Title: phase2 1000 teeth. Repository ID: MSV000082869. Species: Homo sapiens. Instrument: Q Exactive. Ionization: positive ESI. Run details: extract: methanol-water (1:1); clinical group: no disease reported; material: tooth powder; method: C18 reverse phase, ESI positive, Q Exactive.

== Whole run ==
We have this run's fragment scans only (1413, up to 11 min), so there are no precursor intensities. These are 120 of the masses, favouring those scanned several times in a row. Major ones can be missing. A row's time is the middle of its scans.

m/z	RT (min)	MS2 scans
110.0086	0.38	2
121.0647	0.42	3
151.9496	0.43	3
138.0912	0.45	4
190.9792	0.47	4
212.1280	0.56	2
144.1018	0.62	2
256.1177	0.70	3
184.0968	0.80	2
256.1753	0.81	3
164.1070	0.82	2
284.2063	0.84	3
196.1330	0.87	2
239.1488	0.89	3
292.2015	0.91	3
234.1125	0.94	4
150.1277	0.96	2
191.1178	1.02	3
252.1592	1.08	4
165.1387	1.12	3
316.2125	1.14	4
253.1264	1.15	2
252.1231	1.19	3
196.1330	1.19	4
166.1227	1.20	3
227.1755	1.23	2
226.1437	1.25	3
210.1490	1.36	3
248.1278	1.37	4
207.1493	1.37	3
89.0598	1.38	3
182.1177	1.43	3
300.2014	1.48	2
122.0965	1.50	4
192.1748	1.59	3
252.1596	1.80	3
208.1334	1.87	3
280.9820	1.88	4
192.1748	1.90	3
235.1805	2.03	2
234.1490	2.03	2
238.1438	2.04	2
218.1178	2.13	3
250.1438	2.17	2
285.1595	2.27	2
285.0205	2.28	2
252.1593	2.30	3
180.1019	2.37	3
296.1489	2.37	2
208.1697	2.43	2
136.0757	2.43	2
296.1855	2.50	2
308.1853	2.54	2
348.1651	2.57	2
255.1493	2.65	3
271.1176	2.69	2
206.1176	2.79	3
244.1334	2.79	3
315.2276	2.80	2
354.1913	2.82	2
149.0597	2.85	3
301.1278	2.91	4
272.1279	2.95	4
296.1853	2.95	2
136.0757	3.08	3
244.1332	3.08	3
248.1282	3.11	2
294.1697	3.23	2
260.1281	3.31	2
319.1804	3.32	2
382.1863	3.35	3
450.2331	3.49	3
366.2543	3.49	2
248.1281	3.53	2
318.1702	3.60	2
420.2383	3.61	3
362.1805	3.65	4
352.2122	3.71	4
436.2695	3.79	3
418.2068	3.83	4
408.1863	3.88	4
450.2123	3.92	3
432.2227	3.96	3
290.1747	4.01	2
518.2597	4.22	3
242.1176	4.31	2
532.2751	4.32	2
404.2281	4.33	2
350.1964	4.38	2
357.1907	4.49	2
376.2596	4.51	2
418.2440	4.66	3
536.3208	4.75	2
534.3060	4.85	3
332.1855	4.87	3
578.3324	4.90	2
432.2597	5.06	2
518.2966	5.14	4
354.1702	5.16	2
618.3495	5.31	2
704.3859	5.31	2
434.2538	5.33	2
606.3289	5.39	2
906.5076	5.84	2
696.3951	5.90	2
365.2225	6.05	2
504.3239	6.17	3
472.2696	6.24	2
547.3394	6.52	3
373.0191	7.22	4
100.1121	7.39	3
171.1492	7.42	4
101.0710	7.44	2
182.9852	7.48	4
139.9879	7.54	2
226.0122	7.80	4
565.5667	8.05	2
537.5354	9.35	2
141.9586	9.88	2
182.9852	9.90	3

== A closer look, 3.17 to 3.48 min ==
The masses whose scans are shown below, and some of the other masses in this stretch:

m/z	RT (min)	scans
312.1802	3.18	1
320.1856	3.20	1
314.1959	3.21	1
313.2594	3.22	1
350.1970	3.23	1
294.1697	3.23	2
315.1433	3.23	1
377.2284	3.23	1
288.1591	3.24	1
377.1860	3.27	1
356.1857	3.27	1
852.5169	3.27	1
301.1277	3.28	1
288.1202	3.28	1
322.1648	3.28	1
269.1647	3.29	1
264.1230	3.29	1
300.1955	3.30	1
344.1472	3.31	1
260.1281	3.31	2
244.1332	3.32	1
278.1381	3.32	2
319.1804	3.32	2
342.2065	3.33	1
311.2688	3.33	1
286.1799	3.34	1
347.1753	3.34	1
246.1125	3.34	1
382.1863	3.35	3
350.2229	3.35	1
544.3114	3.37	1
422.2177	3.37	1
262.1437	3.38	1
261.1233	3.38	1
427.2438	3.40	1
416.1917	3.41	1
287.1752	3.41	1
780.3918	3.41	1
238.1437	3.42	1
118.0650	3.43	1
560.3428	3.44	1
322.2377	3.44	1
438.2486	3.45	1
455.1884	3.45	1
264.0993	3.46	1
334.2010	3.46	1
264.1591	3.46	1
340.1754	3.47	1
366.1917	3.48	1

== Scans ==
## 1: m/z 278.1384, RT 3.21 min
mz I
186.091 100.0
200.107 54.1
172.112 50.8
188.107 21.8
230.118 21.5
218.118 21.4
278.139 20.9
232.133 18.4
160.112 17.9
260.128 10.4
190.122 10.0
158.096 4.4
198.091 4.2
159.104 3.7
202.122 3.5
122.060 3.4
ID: Likely formula C15H19NO4 ([M+H]+, ion C15H20NO4+).
Assigned peaks:
- 158.096 C11H12N+ loss of C4H8O4
- 160.112 C11H14N+ loss of C4H6O4
- 172.112 C12H14N+ loss of C3H6O4
- 186.091 C12H12NO+ loss of C3H8O3
- 188.107 C12H14NO+ loss of C3H6O3
- 190.122 C12H16NO+ loss of C3H4O3
- 198.091 C13H12NO+
- 200.107 C13H14NO+ loss of C2H6O3
- 218.118 C13H16NO2+ loss of C2H4O2
- 230.118 C14H16NO2+ loss of CH4O2
- 232.133 C14H18NO2+ loss of CH2O2
- 260.128 C15H18NO3+ loss of H2O
- 278.139 precursor

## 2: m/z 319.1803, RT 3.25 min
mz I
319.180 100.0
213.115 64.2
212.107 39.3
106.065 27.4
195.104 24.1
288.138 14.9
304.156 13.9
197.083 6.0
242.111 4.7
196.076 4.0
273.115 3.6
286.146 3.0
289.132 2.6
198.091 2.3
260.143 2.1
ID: Likely formula C21H22N2O ([M+H]+, ion C21H23N2O+).
Assigned peaks:
- 106.065 C7H8N+
- 195.104 C14H13N+•
- 196.076 C13H10NO+ loss of C8H13N
- 212.107 C14H14NO+ loss of C7H9N
- 213.115 C14H15NO+•
- 288.138 C20H18NO+ loss of CH5N
- 304.156 C20H20N2O+•
- 319.180 precursor

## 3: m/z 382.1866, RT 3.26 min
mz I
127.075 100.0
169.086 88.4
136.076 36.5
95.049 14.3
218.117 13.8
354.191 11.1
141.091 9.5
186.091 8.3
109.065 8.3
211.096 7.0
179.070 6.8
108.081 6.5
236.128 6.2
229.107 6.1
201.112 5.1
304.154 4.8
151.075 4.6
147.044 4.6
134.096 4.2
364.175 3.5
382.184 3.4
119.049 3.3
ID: Likely formula C19H27NO7 ([M+H]+, ion C19H28NO7+).
Assigned peaks:
- 95.049 C6H7O+
- 108.081 C7H10N+
- 109.065 C7H9O+
- 127.075 C7H11O2+
- 134.096 C9H12N+
- 136.076 C8H10NO+
- 141.091 C8H13O2+
- 147.044 C9H7O2+
- 151.075 C9H11O2+
- 169.086 C9H13O3+
- 179.070 C10H11O3+
- 186.091 C12H12NO+ loss of C7H16O6
- 201.112 C10H17O4+ loss of C9H11NO3
- 211.096 C11H15O4+ loss of C8H13NO3
- 218.117 C13H16NO2+ loss of C6H12O5
- 229.107 C11H17O5+ loss of C8H11NO2
- 236.128 C13H18NO3+ loss of C6H10O4
- 304.154 C17H22NO4+ loss of C2H6O3
- 354.191 C18H28NO6+ loss of CO
- 382.184 precursor

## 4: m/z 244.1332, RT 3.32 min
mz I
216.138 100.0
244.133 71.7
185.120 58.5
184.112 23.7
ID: Ion formula C15H18NO2+; adduct and structure open.
Assigned peaks:
- 184.112 C13H14N+ loss of C2H4O2
- 185.120 C13H15N+•
- 216.138 C14H18NO+ loss of CO
- 244.133 precursor

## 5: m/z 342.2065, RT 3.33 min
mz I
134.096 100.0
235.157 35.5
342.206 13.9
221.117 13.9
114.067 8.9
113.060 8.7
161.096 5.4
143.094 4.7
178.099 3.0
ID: Ion formula C21H28NO3+; adduct and structure open. Class: Benzene and substituted derivatives.
Assigned peaks:
- 113.060 C6H9O2+
- 134.096 C9H12N+
- 161.096 C11H13O+ loss of C10H15NO2
- 221.117 C13H17O3+ loss of C8H11N
- 235.157 C14H21NO2+•
- 342.206 precursor

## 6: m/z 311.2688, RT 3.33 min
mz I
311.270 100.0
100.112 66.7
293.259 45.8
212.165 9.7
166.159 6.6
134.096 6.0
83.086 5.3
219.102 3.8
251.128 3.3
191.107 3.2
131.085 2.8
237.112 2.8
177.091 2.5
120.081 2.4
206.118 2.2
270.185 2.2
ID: Ion formula C18H35N2O2+; adduct and structure open.
Assigned peaks:
- 83.086 C6H11+
- 100.112 C6H14N+
- 131.085 C10H11+
- 134.096 C9H12N+
- 166.159 C11H20N+ loss of C7H15NO2
- 212.165 C12H22NO2+ loss of C6H13N
- 293.259 C18H33N2O+ loss of H2O
- 311.270 precursor

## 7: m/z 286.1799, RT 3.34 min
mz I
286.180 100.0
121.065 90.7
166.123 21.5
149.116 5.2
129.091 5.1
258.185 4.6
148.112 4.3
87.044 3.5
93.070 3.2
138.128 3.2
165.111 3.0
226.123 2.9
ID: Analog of FA 8:3 amide of tyramine; mass difference +28.0313, +C2H4. Likely C18H23NO2, observed as [M+H]+. Reads as C2H4 more (chain two carbons longer, or two methyls). Treat the relationship as a lead only.
Assigned peaks:
- 93.070 C7H9+ loss of C11H15NO2
- 121.065 C8H9O+ loss of C10H15NO
- 148.112 C10H14N+ loss of C8H10O2
- 166.123 C10H16NO+ loss of C8H8O
- 286.180 precursor

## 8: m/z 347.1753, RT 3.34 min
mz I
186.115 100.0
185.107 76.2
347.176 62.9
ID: Likely formula C22H22N2O2 ([M+H]+, ion C22H23N2O2+).
Assigned peaks:
- 185.107 C12H13N2+ loss of C10H10O2
- 186.115 C12H14N2+•
- 347.176 precursor

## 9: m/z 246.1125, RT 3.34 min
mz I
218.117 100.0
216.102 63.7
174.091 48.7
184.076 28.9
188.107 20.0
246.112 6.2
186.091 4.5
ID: Ion formula C14H16NO3+; adduct and structure open.
Assigned peaks:
- 174.091 C11H12NO+ loss of C3H4O2
- 184.076 C12H10NO+ loss of C2H6O2
- 186.091 C12H12NO+ loss of C2H4O2
- 188.107 C12H14NO+ loss of C2H2O2
- 216.102 C13H14NO2+ loss of CH2O
- 218.117 C13H16NO2+ loss of CO
- 246.112 precursor

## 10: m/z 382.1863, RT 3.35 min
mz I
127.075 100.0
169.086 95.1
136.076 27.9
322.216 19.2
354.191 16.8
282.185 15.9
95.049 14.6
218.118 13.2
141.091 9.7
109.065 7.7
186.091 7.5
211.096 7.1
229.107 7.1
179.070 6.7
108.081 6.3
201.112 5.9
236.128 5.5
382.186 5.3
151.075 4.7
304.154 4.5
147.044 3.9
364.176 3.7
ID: Ion formula C19H28NO7+; adduct and structure open.
Assigned peaks:
- 95.049 C6H7O+
- 108.081 C7H10N+
- 109.065 C7H9O+
- 127.075 C7H11O2+
- 136.076 C8H10NO+
- 141.091 C8H13O2+
- 151.075 C9H11O2+
- 169.086 C9H13O3+
- 179.070 C10H11O3+
- 186.091 C12H12NO+ loss of C7H16O6
- 201.112 C10H17O4+ loss of C9H11NO3
- 211.096 C11H15O4+ loss of C8H13NO3
- 218.118 C13H16NO2+ loss of C6H12O5
- 229.107 C11H17O5+ loss of C8H11NO2
- 236.128 C13H18NO3+ loss of C6H10O4
- 304.154 C17H22NO4+ loss of C2H6O3
- 354.191 C18H28NO6+ loss of CO
- 382.186 precursor

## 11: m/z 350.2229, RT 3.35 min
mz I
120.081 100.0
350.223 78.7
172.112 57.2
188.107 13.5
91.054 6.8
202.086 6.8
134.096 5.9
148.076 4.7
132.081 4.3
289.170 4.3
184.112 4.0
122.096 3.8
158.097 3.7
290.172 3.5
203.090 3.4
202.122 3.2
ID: Best ion formula, uncertain: C22H28N3O+.
Assigned peaks:
- 91.054 C7H7+
- 120.081 C8H10N+
- 132.081 C9H10N+
- 134.096 C9H12N+
- 148.076 C9H10NO+
- 172.112 C12H14N+ loss of C10H14N2O
- 184.112 C13H14N+ loss of C9H14N2O
- 188.107 C12H14NO+ loss of C10H14N2
- 289.170 C20H21N2+ loss of C2H7NO
- 350.223 precursor

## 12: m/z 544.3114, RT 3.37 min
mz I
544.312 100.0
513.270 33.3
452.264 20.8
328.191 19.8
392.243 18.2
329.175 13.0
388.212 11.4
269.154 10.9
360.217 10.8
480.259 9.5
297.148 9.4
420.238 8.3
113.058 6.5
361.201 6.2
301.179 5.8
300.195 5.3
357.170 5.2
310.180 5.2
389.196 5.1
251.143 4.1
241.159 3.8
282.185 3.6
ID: Neutral losses: CH5N to 513.270.

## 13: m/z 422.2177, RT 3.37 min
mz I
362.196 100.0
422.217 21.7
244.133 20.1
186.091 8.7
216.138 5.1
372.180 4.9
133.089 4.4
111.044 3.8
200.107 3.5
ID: Ion formula C22H32NO7+; adduct and structure open.
Assigned peaks:
- 186.091 C12H12NO+
- 216.138 C14H18NO+
- 244.133 C15H18NO2+ loss of C7H14O5
- 362.196 C20H28NO5+ loss of C2H4O2
- 372.180 C21H26NO5+
- 422.217 precursor

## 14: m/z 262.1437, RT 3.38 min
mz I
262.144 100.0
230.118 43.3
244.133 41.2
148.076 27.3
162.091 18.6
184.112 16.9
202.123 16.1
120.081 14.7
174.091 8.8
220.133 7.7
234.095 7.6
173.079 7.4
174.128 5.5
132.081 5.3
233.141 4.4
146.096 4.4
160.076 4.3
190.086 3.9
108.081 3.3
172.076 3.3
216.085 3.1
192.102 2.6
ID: Ion formula C15H20NO3+; adduct and structure open.
Assigned peaks:
- 108.081 C7H10N+ loss of C8H10O3
- 120.081 C8H10N+ loss of C7H10O3
- 132.081 C9H10N+ loss of C6H10O3
- 146.096 C10H12N+ loss of C5H8O3
- 148.076 C9H10NO+ loss of C6H10O2
- 160.076 C10H10NO+ loss of C5H10O2
- 162.091 C10H12NO+ loss of C5H8O2
- 172.076 C11H10NO+ loss of C4H10O2
- 174.091 C11H12NO+ loss of C4H8O2
- 174.128 C12H16N+ loss of C3H4O3
- 184.112 C13H14N+ loss of C2H6O3
- 190.086 C11H12NO2+ loss of C4H8O
- 192.102 C11H14NO2+ loss of C4H6O
- 202.123 C13H16NO+ loss of C2H4O2
- 220.133 C13H18NO2+ loss of C2H2O
- 230.118 C14H16NO2+ loss of CH4O
- 233.141 C14H19NO2+•
- 244.133 C15H18NO2+ loss of H2O
- 262.144 precursor

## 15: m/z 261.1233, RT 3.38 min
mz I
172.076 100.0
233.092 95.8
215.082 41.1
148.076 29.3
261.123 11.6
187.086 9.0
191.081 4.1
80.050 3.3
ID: Ion formula C14H17N2O3+; adduct and structure open.
Assigned peaks:
- 148.076 C9H10NO+ loss of C5H7NO2
- 172.076 C11H10NO+ loss of C3H7NO2
- 187.086 C11H11N2O+ loss of C3H6O2
- 191.081 C10H11N2O2+ loss of C4H6O
- 215.082 C12H11N2O2+ loss of C2H6O
- 233.092 C12H13N2O3+ loss of C2H4
- 261.123 precursor

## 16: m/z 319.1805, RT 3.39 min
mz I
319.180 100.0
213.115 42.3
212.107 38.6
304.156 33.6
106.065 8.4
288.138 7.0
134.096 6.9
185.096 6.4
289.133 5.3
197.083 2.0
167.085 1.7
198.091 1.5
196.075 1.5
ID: Likely formula C21H22N2O ([M+H]+, ion C21H23N2O+).
Assigned peaks:
- 106.065 C7H8N+
- 134.096 C9H12N+ loss of C12H11NO
- 167.085 C13H11+ loss of C8H12N2O
- 185.096 C13H13O+ loss of C8H10N2
- 212.107 C14H14NO+ loss of C7H9N
- 213.115 C14H15NO+•
- 288.138 C20H18NO+ loss of CH5N
- 289.133 C19H17N2O+ loss of C2H6
- 304.156 C20H20N2O+•
- 319.180 precursor

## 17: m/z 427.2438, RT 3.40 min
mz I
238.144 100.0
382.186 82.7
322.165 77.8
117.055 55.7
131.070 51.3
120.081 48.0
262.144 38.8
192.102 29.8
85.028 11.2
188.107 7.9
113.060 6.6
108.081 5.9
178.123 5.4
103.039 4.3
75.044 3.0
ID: Best ion formula, uncertain: C21H35N2O7+.
Assigned peaks:
- 85.028 C4H5O2+
- 103.039 C4H7O3+
- 108.081 C7H10N+
- 113.060 C6H9O2+
- 117.055 C5H9O3+
- 120.081 C8H10N+
- 131.070 C6H11O3+
- 178.123 C11H16NO+
- 188.107 C12H14NO+
- 192.102 C11H14NO2+
- 238.144 C13H20NO3+ loss of C8H15NO4
- 262.144 C15H20NO3+ loss of C6H15NO4
- 322.165 C17H24NO5+ loss of C4H11NO2
- 382.186 C19H28NO7+ loss of C2H7N

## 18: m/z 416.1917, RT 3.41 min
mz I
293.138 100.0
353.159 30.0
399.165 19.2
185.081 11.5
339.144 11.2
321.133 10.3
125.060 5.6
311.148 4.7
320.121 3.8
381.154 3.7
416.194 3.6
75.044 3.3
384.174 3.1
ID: Neutral losses: NH3 to 399.165. Fragments with one fitting formula: 125.060 C7H9O2+.

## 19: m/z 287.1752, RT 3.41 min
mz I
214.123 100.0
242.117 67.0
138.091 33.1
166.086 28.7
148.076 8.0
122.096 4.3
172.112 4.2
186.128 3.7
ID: Likely formula C17H22N2O2 ([M+H]+, ion C17H23N2O2+).
Assigned peaks:
- 122.096 C8H12N+ loss of C9H11NO2
- 138.091 C8H12NO+ loss of C9H11NO
- 148.076 C9H10NO+ loss of C8H13NO
- 166.086 C9H12NO2+ loss of C8H11N
- 172.112 C12H14N+ loss of C5H9NO2
- 214.123 C14H16NO+ loss of C3H7NO
- 242.117 C15H16NO2+ loss of C2H7N
Chance of each structure for C17H22N2O2 [M+H]+:
- Cc1cccc(N(C)C(=O)C23CC(C(=O)N(C)C)(C2)C3)c1 (in silico), p=11%
- none of these, p=89%

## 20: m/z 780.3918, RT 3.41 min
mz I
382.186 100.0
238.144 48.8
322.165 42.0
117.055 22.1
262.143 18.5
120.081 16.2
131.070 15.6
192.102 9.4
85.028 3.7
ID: Elutes with scan 3, and together they fit one molecule, C19H27NO7, as [M+H]+ there and [2M+NH4]+ here. From this scan alone: Fragments with one fitting formula: 131.070 C6H11O3+, 120.081 C8H10N+, 117.055 C5H9O3+. Commonly read as 120.081 (phenylalanine immonium), though other structures fit.

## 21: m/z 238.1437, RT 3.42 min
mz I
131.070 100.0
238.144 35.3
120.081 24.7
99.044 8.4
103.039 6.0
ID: Ion formula C13H20NO3+; adduct and structure open.
Assigned peaks:
- 99.044 C5H7O2+ loss of C8H13NO
- 103.039 C4H7O3+ loss of C9H13N
- 120.081 C8H10N+ loss of C5H10O3
- 131.070 C6H11O3+ loss of C7H9N
- 238.144 precursor

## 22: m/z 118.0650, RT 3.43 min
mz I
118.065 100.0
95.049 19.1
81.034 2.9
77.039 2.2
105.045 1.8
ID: Best ion formula, uncertain: C8H8N+.

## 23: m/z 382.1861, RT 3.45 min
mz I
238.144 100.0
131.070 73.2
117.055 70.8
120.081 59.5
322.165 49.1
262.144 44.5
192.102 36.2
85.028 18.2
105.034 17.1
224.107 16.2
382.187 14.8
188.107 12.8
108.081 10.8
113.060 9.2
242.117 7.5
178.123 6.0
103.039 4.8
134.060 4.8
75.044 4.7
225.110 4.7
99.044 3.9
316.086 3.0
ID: Ion formula C19H28NO7+; adduct and structure open.
Assigned peaks:
- 75.044 C3H7O2+
- 85.028 C4H5O2+
- 103.039 C4H7O3+
- 105.034 C7H5O+
- 108.081 C7H10N+
- 113.060 C6H9O2+
- 117.055 C5H9O3+
- 120.081 C8H10N+
- 131.070 C6H11O3+
- 134.060 C8H8NO+
- 178.123 C11H16NO+
- 188.107 C12H14NO+ loss of C7H14O6
- 192.102 C11H14NO2+ loss of C8H14O5
- 238.144 C13H20NO3+ loss of C6H8O4
- 262.144 C15H20NO3+ loss of C4H8O4
- 322.165 C17H24NO5+ loss of C2H4O2
- 382.187 precursor

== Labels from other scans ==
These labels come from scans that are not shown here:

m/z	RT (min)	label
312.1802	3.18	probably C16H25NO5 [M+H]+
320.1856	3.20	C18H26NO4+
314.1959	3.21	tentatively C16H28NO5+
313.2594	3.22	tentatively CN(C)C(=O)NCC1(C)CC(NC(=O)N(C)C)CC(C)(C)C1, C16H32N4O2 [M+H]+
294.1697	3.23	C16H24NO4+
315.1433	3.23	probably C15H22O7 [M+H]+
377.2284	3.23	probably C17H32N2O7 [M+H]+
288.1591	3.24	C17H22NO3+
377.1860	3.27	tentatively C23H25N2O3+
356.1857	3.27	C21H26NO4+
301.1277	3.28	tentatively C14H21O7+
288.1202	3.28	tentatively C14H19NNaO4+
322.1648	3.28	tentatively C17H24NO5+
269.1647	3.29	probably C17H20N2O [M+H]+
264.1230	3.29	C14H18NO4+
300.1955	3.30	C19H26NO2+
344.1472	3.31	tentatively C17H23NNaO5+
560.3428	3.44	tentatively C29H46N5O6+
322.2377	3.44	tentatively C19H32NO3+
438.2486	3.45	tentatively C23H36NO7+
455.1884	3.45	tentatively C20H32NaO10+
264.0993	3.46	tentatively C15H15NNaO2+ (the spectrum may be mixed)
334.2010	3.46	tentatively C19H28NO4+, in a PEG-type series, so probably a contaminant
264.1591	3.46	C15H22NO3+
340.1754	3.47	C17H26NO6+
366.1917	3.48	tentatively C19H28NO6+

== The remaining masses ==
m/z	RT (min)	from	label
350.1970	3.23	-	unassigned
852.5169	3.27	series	probably an ethoxylated polymer, in a series 44.026 Da apart in neutral mass
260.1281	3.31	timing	probably [M+H-H2O]+ of the molecule that gives 278.1381 (C15H19NO4)
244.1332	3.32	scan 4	C15H18NO2+
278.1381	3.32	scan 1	probably C15H19NO4 [M+H]+
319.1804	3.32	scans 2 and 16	probably C21H22N2O [M+H]+
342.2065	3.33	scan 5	C21H28NO3+
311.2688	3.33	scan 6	C18H35N2O2+
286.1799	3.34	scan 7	probably C18H23NO2 [M+H]+
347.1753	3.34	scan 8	probably C22H22N2O2 [M+H]+
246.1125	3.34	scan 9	C14H16NO3+
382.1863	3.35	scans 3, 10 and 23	probably C19H27NO7 [M+H]+
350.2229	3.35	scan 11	tentatively C22H28N3O+
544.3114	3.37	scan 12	unassigned
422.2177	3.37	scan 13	C22H32NO7+
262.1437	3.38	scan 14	C15H20NO3+
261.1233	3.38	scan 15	C14H17N2O3+
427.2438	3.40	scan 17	tentatively C21H35N2O7+
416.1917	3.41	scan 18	unassigned
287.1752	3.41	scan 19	probably C17H22N2O2 [M+H]+
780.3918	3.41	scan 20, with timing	probably [2M+NH4]+ of the molecule that gives 382.1863 (C19H27NO7)
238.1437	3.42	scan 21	C13H20NO3+
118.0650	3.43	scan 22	tentatively C8H8N+

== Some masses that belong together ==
- At 3.32 min, 2 masses probably come from one molecule, C15H19NO4: 278.1381 [M+H]+ and 260.1281 [M+H-H2O]+.
- At 3.35 min, 2 masses probably come from one molecule, C19H27NO7: 382.1863 [M+H]+ and 780.3918 [2M+NH4]+.